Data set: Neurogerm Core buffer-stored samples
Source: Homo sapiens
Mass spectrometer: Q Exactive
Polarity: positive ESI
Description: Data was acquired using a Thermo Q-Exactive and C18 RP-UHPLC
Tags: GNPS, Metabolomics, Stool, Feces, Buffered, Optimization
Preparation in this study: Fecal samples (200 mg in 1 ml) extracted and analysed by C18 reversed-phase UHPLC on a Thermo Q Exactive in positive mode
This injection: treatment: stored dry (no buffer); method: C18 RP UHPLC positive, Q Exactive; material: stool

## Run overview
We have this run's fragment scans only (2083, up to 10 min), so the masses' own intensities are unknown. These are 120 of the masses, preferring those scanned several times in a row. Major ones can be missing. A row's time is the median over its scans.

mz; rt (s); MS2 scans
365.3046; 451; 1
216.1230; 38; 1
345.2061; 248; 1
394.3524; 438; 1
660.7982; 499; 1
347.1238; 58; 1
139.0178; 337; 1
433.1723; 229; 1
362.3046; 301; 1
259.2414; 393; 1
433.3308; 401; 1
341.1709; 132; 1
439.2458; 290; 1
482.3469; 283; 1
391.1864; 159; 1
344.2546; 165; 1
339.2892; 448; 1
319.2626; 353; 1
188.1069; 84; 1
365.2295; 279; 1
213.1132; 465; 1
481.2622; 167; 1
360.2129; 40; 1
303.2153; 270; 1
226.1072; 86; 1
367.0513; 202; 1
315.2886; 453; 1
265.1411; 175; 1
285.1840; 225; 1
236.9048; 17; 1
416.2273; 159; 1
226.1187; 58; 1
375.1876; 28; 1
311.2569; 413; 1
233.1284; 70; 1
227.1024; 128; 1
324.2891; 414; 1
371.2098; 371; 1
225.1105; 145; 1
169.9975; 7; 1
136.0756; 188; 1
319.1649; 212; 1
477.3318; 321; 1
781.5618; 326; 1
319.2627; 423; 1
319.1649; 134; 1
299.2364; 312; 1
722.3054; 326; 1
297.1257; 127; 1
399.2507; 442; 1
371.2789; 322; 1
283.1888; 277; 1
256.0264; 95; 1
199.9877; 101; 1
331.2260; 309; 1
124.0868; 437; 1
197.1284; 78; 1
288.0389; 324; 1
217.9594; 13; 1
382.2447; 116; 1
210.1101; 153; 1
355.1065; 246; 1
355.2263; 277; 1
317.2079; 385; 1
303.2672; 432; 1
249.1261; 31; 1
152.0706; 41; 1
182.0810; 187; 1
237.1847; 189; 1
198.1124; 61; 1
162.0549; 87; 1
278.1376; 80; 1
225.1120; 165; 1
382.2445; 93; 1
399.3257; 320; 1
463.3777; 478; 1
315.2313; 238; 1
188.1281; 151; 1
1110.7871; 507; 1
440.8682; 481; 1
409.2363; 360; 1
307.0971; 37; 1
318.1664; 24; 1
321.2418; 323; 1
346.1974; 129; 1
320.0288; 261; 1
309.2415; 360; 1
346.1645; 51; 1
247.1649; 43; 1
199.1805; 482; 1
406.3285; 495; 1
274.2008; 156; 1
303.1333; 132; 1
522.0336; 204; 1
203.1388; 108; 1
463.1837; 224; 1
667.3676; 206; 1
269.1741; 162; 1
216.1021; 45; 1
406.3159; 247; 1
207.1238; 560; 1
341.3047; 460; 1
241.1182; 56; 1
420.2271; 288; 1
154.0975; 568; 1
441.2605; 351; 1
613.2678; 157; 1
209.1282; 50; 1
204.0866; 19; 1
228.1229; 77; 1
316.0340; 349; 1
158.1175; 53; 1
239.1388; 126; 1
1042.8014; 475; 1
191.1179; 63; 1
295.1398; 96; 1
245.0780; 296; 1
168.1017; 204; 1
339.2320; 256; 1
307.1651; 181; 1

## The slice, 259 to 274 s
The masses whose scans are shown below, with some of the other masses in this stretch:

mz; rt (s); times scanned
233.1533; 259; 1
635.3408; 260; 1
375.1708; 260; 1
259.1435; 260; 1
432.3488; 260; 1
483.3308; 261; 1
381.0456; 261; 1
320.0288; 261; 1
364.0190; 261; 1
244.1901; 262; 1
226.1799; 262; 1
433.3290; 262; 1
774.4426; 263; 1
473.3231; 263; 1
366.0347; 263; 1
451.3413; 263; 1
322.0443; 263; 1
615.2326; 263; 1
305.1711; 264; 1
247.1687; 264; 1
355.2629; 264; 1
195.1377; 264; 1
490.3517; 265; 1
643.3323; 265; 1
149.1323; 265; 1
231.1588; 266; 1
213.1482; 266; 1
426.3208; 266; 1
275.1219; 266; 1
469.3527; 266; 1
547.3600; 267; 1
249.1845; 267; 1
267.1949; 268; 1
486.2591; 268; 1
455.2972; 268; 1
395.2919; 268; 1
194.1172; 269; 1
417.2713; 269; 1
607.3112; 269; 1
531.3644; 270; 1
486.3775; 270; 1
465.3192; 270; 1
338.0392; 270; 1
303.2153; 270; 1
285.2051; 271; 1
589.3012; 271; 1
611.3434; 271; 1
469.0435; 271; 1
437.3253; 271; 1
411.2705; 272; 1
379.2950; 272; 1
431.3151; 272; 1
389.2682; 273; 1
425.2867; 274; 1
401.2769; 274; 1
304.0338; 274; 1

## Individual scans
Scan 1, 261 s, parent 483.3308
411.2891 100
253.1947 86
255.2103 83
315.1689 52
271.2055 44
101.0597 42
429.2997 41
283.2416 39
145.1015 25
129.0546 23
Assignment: C27H47O7+; most likely C27H46O7 as [M+H]+. No structure assigned. Likely class: Steroids and steroid derivatives.
Peak formulas, by exact mass: 429.2997 = C27H41O4+; 411.2891 = C27H39O3+; 255.2103 = C19H27+; 253.1947 = C19H25+; 145.1015 = C11H13+; 129.0546 = C6H9O3+; 101.0597 = C5H9O2+

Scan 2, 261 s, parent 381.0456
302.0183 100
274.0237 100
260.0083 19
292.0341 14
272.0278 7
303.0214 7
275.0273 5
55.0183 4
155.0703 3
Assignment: Ion formula C14H13ClF3N2O5+; adduct and structure open.
Peak formulas, by exact mass: 302.0183 = C13H8ClF3NO2+; 292.0341 = C12H10ClF3NO2+; 274.0237 = C12H8ClF3NO+; 272.0278 = C12H9ClF2NO2+; 260.0083 = C11H6ClF3NO+

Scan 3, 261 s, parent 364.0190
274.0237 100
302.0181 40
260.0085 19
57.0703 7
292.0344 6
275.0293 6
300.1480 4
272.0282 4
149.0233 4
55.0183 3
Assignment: Ion formula C14H10ClF3NO5+; adduct and structure open. This ion alone may not settle the call.
Peak formulas, by exact mass: 302.0181 = C13H8ClF3NO2+; 292.0344 = C12H10ClF3NO2+; 274.0237 = C12H8ClF3NO+; 272.0282 = C12H9ClF2NO2+; 260.0085 = C11H6ClF3NO+; 57.0703 = C4H9+

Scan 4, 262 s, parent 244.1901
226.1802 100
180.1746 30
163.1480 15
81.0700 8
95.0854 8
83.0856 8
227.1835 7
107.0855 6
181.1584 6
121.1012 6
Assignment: C13H26NO3+; most likely C13H25NO3 as [M+H]+. No structure assigned. Likely class: Fatty Acyls.
Candidates for C13H25NO3 [M+H]+, with the chance of each: 13-amino-13-oxotridecanoic acid, NC(=O)CCCCCCCCCCCC(=O)O (in silico), p=0.21; something else, p=0.79
Peak formulas, by exact mass: 226.1802 = C13H24NO2+; 181.1584 = C12H21O+; 180.1746 = C12H22N+; 163.1480 = C12H19+; 121.1012 = C9H13+; 107.0855 = C8H11+; 95.0854 = C7H11+; 83.0856 = C6H11+; 81.0700 = C6H9+

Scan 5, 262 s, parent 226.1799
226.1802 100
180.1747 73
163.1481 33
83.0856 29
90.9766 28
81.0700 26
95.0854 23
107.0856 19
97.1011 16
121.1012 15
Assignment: Elutes with scan 4, and the two masses fit one molecule, C13H25NO3, as [M+H]+ there and [M+H-H2O]+ here. So this ion is probably C13H24NO2+.
Peak formulas, by exact mass: 226.1802 = C13H24NO2+ precursor; 180.1747 = C12H22N+; 163.1481 = C12H19+; 121.1012 = C9H13+; 107.0856 = C8H11+; 97.1011 = C7H13+; 95.0854 = C7H11+; 83.0856 = C6H11+; 81.0700 = C6H9+

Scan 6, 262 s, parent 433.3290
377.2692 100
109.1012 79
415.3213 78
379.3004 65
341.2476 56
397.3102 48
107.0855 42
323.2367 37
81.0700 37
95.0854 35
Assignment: Ion formula C27H45O4+; adduct and structure open.
Peak formulas, by exact mass: 415.3213 = C27H43O3+; 397.3102 = C27H41O2+; 379.3004 = C27H39O+; 377.2692 = C23H37O4+; 109.1012 = C8H13+; 107.0855 = C8H11+; 95.0854 = C7H11+; 81.0700 = C6H9+

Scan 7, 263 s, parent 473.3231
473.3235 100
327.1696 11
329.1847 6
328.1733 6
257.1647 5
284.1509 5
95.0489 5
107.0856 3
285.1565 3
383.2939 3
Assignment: Ion formula C27H46NaO5+; adduct and structure open. This ion alone may not settle the call.

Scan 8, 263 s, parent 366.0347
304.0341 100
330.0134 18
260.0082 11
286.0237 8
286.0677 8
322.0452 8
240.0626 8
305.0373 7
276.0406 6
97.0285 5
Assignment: Precursor loses 2 H2O to 330.0134. Small ions: 97.0285 C5H5O2+. Ranked ion formulas (unconfirmed): C13H14NNaO8P+ 0.15. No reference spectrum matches.

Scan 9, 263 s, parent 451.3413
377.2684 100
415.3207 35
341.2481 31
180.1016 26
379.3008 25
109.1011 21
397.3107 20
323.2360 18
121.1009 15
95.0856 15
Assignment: Ion formula C27H47O5+; adduct and structure open. Likely class: Steroids and steroid derivatives.
Peak formulas, by exact mass: 415.3207 = C27H43O3+; 397.3107 = C27H41O2+; 379.3008 = C27H39O+; 377.2684 = C23H37O4+; 121.1009 = C9H13+; 109.1011 = C8H13+; 95.0856 = C7H11+

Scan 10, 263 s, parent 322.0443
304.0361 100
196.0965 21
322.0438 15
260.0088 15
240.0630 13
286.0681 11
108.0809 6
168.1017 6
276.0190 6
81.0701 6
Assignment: Precursor loses HCl to 286.0681. Small ions: 108.0809 C7H10N+, 81.0701 C6H9+. Ranked ion formulas (unconfirmed): C13H14ClNNaO5+ 0.33. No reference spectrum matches.

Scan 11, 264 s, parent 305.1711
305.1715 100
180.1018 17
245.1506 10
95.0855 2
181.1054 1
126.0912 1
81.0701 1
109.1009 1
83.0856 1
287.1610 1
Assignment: Precursor loses C2H4O2 to 245.1506. Small ions: 126.0912 C7H12NO+, 109.1009 C8H13+, 95.0855 C7H11+, 83.0856 C6H11+, 81.0701 C6H9+. Ranked ion formulas (unconfirmed): C13H25N2O6+ 0.31. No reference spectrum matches.

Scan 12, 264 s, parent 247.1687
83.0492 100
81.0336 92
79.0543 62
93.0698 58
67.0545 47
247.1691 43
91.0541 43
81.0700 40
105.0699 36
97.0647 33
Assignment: Ion formula C16H23O2+; adduct and structure open.
Peak formulas, by exact mass: 247.1691 = C16H23O2+ precursor; 105.0699 = C8H9+; 97.0647 = C6H9O+; 93.0698 = C7H9+; 91.0541 = C7H7+; 83.0492 = C5H7O+; 81.0700 = C6H9+; 81.0336 = C5H5O+; 79.0543 = C6H7+; 67.0545 = C5H7+

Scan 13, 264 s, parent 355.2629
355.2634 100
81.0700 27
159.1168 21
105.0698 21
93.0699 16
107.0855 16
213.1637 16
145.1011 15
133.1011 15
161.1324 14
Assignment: Ion formula C24H35O2+; adduct and structure open. Likely class: Steroids and steroid derivatives.
Peak formulas, by exact mass: 355.2634 = C24H35O2+ precursor; 213.1637 = C16H21+; 161.1324 = C12H17+; 159.1168 = C12H15+; 145.1011 = C11H13+; 133.1011 = C10H13+; 107.0855 = C8H11+; 105.0698 = C8H9+; 93.0699 = C7H9+; 81.0700 = C6H9+

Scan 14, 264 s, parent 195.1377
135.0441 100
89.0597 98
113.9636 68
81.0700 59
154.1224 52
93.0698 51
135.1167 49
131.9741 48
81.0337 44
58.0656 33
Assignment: Ion formula C12H19O2+; adduct and structure open.
Peak formulas, by exact mass: 135.1167 = C10H15+; 93.0698 = C7H9+; 81.0700 = C6H9+; 81.0337 = C5H5O+

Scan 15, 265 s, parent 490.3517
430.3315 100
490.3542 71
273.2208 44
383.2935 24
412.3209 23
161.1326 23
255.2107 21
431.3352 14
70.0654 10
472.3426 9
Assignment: Ion formula C29H48NO5+; adduct and structure open. Likely class: Steroids and steroid derivatives.
Peak formulas, by exact mass: 490.3542 = C29H48NO5+ precursor; 472.3426 = C29H46NO4+; 430.3315 = C27H44NO3+; 412.3209 = C27H42NO2+; 383.2935 = C26H39O2+; 273.2208 = C19H29O+; 255.2107 = C19H27+; 161.1326 = C12H17+; 70.0654 = C4H8N+

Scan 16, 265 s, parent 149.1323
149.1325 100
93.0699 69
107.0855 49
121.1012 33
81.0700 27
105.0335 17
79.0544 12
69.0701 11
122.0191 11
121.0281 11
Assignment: Ion formula C11H17+; adduct and structure open.
Peak formulas, by exact mass: 149.1325 = C11H17+ precursor; 121.1012 = C9H13+; 107.0855 = C8H11+; 93.0699 = C7H9+; 81.0700 = C6H9+; 79.0544 = C6H7+; 69.0701 = C5H9+

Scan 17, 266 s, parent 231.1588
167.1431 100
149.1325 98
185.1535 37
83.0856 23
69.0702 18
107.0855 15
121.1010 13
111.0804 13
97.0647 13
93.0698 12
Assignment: C12H23O4+; most likely C12H22O4 as [M+H]+. No structure assigned. Likely class: Fatty Acyls.
Candidates for C12H22O4 [M+H]+, with the chance of each: Dodecanedioic acid, O=C(O)CCCCCCCCCCC(=O)O, p=0.40; something else, p=0.60
Peak formulas, by exact mass: 185.1535 = C11H21O2+; 167.1431 = C11H19O+; 149.1325 = C11H17+; 121.1010 = C9H13+; 111.0804 = C7H11O+; 107.0855 = C8H11+; 97.0647 = C6H9O+; 93.0698 = C7H9+; 83.0856 = C6H11+; 69.0702 = C5H9+

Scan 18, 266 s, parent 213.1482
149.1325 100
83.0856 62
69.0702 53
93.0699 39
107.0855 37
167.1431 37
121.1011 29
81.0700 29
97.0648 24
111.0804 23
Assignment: Elutes with scan 17, and the two masses fit one molecule, C12H22O4, as [M+H]+ there and [M+H-H2O]+ here. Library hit: Dodecanedioic acid; C12H22O4; [M+H-H2O]+; O=C(O)CCCCCCCCCCC(=O)O. Lipid shorthand: FA 12:1;O2. Chain isomers are possible. (Lipids and lipid-like molecules / Fatty Acyls).
Peak formulas, by exact mass: 167.1431 = C11H19O+; 149.1325 = C11H17+; 121.1011 = C9H13+; 111.0804 = C7H11O+; 107.0855 = C8H11+; 97.0648 = C6H9O+; 93.0699 = C7H9+; 83.0856 = C6H11+; 81.0700 = C6H9+; 69.0702 = C5H9+

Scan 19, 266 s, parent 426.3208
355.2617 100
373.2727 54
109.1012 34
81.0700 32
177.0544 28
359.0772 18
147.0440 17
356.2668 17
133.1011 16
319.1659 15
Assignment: Likely cholic acid, CC(CCC(=O)O)C1CCC2C3C(O)CC4CC(O)CCC4(C)C3CC(O)C12C or a close isomer (C24H40O5, [M+NH4]+). Likely class: Steroids and steroid derivatives.
Candidates for C24H40O5 [M+NH4]+, with the chance of each: cholic acid, CC(CCC(=O)O)C1CCC2C3C(O)CC4CC(O)CCC4(C)C3CC(O)C12C, p=0.17; CC(CCC(=O)O)C1CCC2C3C(CCC12C)C1(C)CCC(O)CC1CC3(O)O, p=0.09; CC(CCC(=O)O)C1C(O)CC2C3C(O)CC4CCCCC4(C)C3CC(O)C21C, p=0.07; CC(CCC(=O)O)C1CC(O)C2C3CCC4CC(O)CCC4(C)C3C(O)CC12C, p=0.07; 3beta,5alpha,6beta-Trihydroxycholan-24-oic Acid, CC(CCC(=O)O)C1CCC2C3CC(O)C4(O)CC(O)CCC4(C)C3CCC12C, p=0.06; something else, p=0.54
Peak formulas, by exact mass: 373.2727 = C24H37O3+; 355.2617 = C24H35O2+; 177.0544 = C10H9O3+; 147.0440 = C9H7O2+; 133.1011 = C10H13+; 109.1012 = C8H13+; 81.0700 = C6H9+

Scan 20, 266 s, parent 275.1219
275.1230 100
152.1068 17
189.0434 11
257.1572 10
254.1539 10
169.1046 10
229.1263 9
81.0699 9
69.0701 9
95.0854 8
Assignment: Comes out with scan 17, and the two masses fit one molecule, C12H22O4, as [M+H]+ there and [M+2Na-H]+ here. Without that clue: Small ions: 95.0854 C7H11+, 81.0699 C6H9+, 69.0701 C5H9+. No confident formula. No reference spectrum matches.

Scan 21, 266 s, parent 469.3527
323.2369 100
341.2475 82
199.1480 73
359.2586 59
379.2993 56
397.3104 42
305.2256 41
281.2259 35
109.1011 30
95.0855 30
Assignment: Tentative composition C27H49O6+. This ion alone may not settle the call.
Peak formulas, by exact mass: 397.3104 = C27H41O2+; 379.2993 = C27H39O+; 199.1480 = C15H19+; 109.1011 = C8H13+; 95.0855 = C7H11+

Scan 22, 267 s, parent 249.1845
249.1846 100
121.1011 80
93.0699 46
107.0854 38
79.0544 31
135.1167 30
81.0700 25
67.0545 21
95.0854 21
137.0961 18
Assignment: Ion formula C16H25O2+; adduct and structure open.
Peak formulas, by exact mass: 249.1846 = C16H25O2+ precursor; 137.0961 = C9H13O+; 135.1167 = C10H15+; 121.1011 = C9H13+; 107.0854 = C8H11+; 95.0854 = C7H11+; 93.0699 = C7H9+; 81.0700 = C6H9+; 79.0544 = C6H7+; 67.0545 = C5H7+

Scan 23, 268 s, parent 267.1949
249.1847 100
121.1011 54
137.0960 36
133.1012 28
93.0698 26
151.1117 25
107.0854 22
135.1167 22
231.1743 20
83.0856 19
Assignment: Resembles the [M+H-2H2O]+ spectrum of FA 18:2;O3 (m/z 293.2111); the precursor differs by -C2H2. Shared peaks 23, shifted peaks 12. Ion formula C16H27O3+. The scaffold is a hypothesis.
Peak formulas, by exact mass: 249.1847 = C16H25O2+; 231.1743 = C16H23O+; 151.1117 = C10H15O+; 137.0960 = C9H13O+; 135.1167 = C10H15+; 133.1012 = C10H13+; 121.1011 = C9H13+; 107.0854 = C8H11+; 93.0698 = C7H9+; 83.0856 = C6H11+

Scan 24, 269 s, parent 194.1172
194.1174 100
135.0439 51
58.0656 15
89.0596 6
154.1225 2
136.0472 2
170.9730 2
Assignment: [M]+ of C11H16NO2; best candidate, uncertain: (4-carboxyphenyl)methyl-trimethylazanium, C[N+](C)(C)Cc1ccc(C(=O)O)cc1.
Candidates for C11H16NO2 [M]+, with the chance of each: (4-carboxyphenyl)methyl-trimethylazanium, C[N+](C)(C)Cc1ccc(C(=O)O)cc1, p=0.56; (3-carboxyphenyl)methyl-trimethylazanium, C[N+](C)(C)Cc1cccc(C(=O)O)c1, p=0.06; something else, p=0.38
Peak formulas, by exact mass: 194.1174 = C11H16NO2+ precursor; 135.0439 = C8H7O2+; 58.0656 = C3H8N+

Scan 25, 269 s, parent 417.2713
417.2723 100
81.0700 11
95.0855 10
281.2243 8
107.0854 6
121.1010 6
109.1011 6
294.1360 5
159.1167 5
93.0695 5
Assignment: C22H38N2NaO4+; most likely C22H38N2O4 as [M+Na]+. No structure assigned. This ion alone may not settle the call.
Peak formulas, by exact mass: 417.2723 = C22H38N2NaO4+ precursor; 159.1167 = C12H15+; 121.1010 = C9H13+; 109.1011 = C8H13+; 107.0854 = C8H11+; 95.0855 = C7H11+; 93.0695 = C7H9+; 81.0700 = C6H9+

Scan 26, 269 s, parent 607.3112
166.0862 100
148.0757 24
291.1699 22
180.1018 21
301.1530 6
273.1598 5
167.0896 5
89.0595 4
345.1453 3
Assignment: C33H43N4O7+; most likely C33H42N4O7 as [M+H]+. No structure assigned. Likely class: Tetrapyrroles and derivatives.
Peak formulas, by exact mass: 291.1699 = C16H23N2O3+; 273.1598 = C16H21N2O2+; 180.1018 = C10H14NO2+; 166.0862 = C9H12NO2+; 148.0757 = C9H10NO+

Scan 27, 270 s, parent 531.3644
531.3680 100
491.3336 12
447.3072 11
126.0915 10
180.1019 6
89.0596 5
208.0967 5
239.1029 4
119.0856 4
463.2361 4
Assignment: Small ions: 126.0915 C7H12NO+, 119.0856 C9H11+, 89.0596 C4H9O2+. Commonly read as 89.0596 (polyethylene glycol unit), though other structures fit. No confident formula. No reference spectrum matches.

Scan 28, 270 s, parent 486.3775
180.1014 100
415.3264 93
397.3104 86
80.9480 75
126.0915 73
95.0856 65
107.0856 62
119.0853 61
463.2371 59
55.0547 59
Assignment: Small ions: 126.0915 C7H12NO+, 119.0853 C9H11+, 107.0856 C8H11+, 95.0856 C7H11+, 55.0547 C4H7+. No confident formula. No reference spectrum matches.

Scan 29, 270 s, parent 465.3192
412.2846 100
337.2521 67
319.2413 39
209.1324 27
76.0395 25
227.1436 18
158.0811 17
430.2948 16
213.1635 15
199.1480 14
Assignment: Small ions: 158.0811 C7H12NO3+, 76.0395 C2H6NO2+. No confident formula. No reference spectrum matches.

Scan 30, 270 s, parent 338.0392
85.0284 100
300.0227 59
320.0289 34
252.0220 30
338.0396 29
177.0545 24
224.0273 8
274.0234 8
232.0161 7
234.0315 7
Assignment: Precursor loses H2O to 320.0289. Small ions: 85.0284 C4H5O2+. No confident formula. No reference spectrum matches.

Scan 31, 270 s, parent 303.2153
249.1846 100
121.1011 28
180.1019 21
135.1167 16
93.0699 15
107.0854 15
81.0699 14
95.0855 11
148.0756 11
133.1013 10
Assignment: C16H31O5+; most likely C16H30O5 as [M+H]+. No structure assigned. Likely class: Fatty Acyls.
Peak formulas, by exact mass: 249.1846 = C16H25O2+; 135.1167 = C10H15+; 133.1013 = C10H13+; 121.1011 = C9H13+; 107.0854 = C8H11+; 95.0855 = C7H11+; 93.0699 = C7H9+; 81.0699 = C6H9+

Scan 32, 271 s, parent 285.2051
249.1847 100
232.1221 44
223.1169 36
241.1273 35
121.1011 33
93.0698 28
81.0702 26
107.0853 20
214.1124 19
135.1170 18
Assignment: Ion formula C16H29O4+; adduct and structure open.
Peak formulas, by exact mass: 249.1847 = C16H25O2+; 135.1170 = C10H15+; 121.1011 = C9H13+; 107.0853 = C8H11+; 93.0698 = C7H9+; 81.0702 = C6H9+

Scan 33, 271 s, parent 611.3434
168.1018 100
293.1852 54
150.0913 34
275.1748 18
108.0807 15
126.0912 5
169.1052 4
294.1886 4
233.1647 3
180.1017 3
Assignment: Tentative composition C33H47N4O7+. Likely class: Tetrapyrroles and derivatives.
Peak formulas, by exact mass: 293.1852 = C16H25N2O3+; 275.1748 = C16H23N2O2+; 168.1018 = C9H14NO2+; 150.0913 = C9H12NO+; 126.0912 = C7H12NO+; 108.0807 = C7H10N+

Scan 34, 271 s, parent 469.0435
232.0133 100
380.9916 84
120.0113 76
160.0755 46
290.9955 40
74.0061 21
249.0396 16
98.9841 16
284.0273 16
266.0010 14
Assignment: No confident formula. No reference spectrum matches.

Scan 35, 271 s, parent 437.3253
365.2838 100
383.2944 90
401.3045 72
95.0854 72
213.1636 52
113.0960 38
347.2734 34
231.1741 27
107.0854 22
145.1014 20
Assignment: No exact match. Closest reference: 5beta-Bufol, CC(CCCC(C)(O)CO)C1CCC2C3C(O)CC4CC(O)CCC4(C)C3CC(O)C12C ([M+H]+ 453.3575), shifted by -16.0313 (-CH4). 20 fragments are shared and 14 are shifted. Ion C26H45O5+, neutral C26H44O5. The link is tentative.
Peak formulas, by exact mass: 401.3045 = C26H41O3+; 383.2944 = C26H39O2+; 365.2838 = C26H37O+; 347.2734 = C26H35+; 213.1636 = C16H21+; 145.1014 = C11H13+; 107.0854 = C8H11+; 95.0854 = C7H11+

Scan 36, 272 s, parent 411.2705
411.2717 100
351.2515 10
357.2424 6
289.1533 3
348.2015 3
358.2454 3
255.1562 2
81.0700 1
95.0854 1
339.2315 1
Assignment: Tentative composition C21H40NaO6+.

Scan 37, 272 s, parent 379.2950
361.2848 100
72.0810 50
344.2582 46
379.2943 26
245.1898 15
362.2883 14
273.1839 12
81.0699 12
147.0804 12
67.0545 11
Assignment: Ion formula C22H39N2O3+; adduct and structure open.
Peak formulas, by exact mass: 379.2943 = C22H39N2O3+ precursor; 361.2848 = C22H37N2O2+; 344.2582 = C22H34NO2+; 245.1898 = C17H25O+; 147.0804 = C10H11O+; 81.0699 = C6H9+; 72.0810 = C4H10N+; 67.0545 = C5H7+

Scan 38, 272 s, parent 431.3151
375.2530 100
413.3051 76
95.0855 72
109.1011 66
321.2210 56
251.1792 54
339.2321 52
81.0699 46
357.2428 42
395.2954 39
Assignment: Ion formula C27H43O4+; adduct and structure open.
Peak formulas, by exact mass: 413.3051 = C27H41O3+; 395.2954 = C27H39O2+; 375.2530 = C23H35O4+; 357.2428 = C23H33O3+; 109.1011 = C8H13+; 95.0855 = C7H11+; 81.0699 = C6H9+

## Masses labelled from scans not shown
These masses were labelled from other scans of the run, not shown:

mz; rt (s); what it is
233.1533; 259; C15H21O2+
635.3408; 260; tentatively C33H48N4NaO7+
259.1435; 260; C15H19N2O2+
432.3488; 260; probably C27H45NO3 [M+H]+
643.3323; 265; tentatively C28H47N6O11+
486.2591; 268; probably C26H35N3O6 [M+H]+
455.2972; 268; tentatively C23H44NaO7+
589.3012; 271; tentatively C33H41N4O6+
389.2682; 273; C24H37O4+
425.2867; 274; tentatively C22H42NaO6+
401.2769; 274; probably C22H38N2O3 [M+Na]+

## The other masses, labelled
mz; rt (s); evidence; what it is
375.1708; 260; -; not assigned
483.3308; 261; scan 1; probably C27H46O7 [M+H]+
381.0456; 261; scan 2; C14H13ClF3N2O5+
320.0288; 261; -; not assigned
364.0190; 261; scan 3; probably C14H10ClF3NO5+
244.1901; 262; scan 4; probably C13H25NO3 [M+H]+
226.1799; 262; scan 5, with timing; probably [M+H-H2O]+ of the molecule that gives 244.1901 (C13H25NO3)
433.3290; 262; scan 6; C27H45O4+
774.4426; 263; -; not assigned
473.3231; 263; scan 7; probably C27H46NaO5+
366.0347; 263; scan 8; not assigned
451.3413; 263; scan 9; C27H47O5+
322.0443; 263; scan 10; not assigned
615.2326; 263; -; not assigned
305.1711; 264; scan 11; not assigned
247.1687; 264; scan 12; C16H23O2+
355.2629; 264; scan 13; C24H35O2+
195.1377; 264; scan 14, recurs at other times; C12H19O2+ (perhaps background, or a peak's tail)
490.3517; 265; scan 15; C29H48NO5+
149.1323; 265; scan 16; C11H17+
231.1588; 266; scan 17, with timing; probably [M+H]+ of the molecule that gives 213.1482 (putatively Dodecanedioic acid or an isomer)
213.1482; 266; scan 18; putatively Dodecanedioic acid or an isomer, C12H22O4 [M+H-H2O]+
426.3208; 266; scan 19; likely cholic acid or an isomer, C24H40O5 [M+NH4]+
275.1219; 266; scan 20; not assigned
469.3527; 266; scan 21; tentatively C27H49O6+
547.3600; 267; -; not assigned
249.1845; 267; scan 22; C16H25O2+
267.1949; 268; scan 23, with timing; probably [M+H-2H2O]+ of the molecule that gives 303.2153 (C16H30O5)
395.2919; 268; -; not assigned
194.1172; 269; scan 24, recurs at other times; tentatively (4-carboxyphenyl)methyl-trimethylazanium, C11H16NO2 [M]+, usually a lab contaminant (perhaps background, or a peak's tail)
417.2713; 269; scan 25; probably C22H38N2O4 [M+Na]+
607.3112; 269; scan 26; probably C33H42N4O7 [M+H]+
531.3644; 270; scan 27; not assigned
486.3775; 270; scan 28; not assigned
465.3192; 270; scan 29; not assigned
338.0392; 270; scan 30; not assigned
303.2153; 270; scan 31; probably C16H30O5 [M+H]+
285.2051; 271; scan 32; C16H29O4+
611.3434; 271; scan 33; tentatively C33H47N4O7+
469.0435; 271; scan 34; not assigned
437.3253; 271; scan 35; probably C26H44O5 [M+H]+
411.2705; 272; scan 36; tentatively C21H40NaO6+
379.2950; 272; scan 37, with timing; probably [M+H]+ of the molecule that gives 401.2769 (C22H38N2O3)
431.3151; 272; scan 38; C27H43O4+
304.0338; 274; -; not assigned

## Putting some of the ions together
- At 262 s, 2 masses probably come from one molecule, C13H25NO3: 244.1901 [M+H]+ and 226.1799 [M+H-H2O]+.
- At 266 s, 2 masses probably come from one molecule, putatively Dodecanedioic acid or an isomer (C12H22O4): 213.1482 [M+H-H2O]+ and 231.1588 [M+H]+.
- At 270 s, 2 masses probably come from one molecule, C16H30O5: 303.2153 [M+H]+ and 267.1949 [M+H-2H2O]+.
- At 274 s, 2 masses probably come from one molecule, C22H38N2O3: 401.2769 [M+Na]+ and 379.2950 [M+H]+.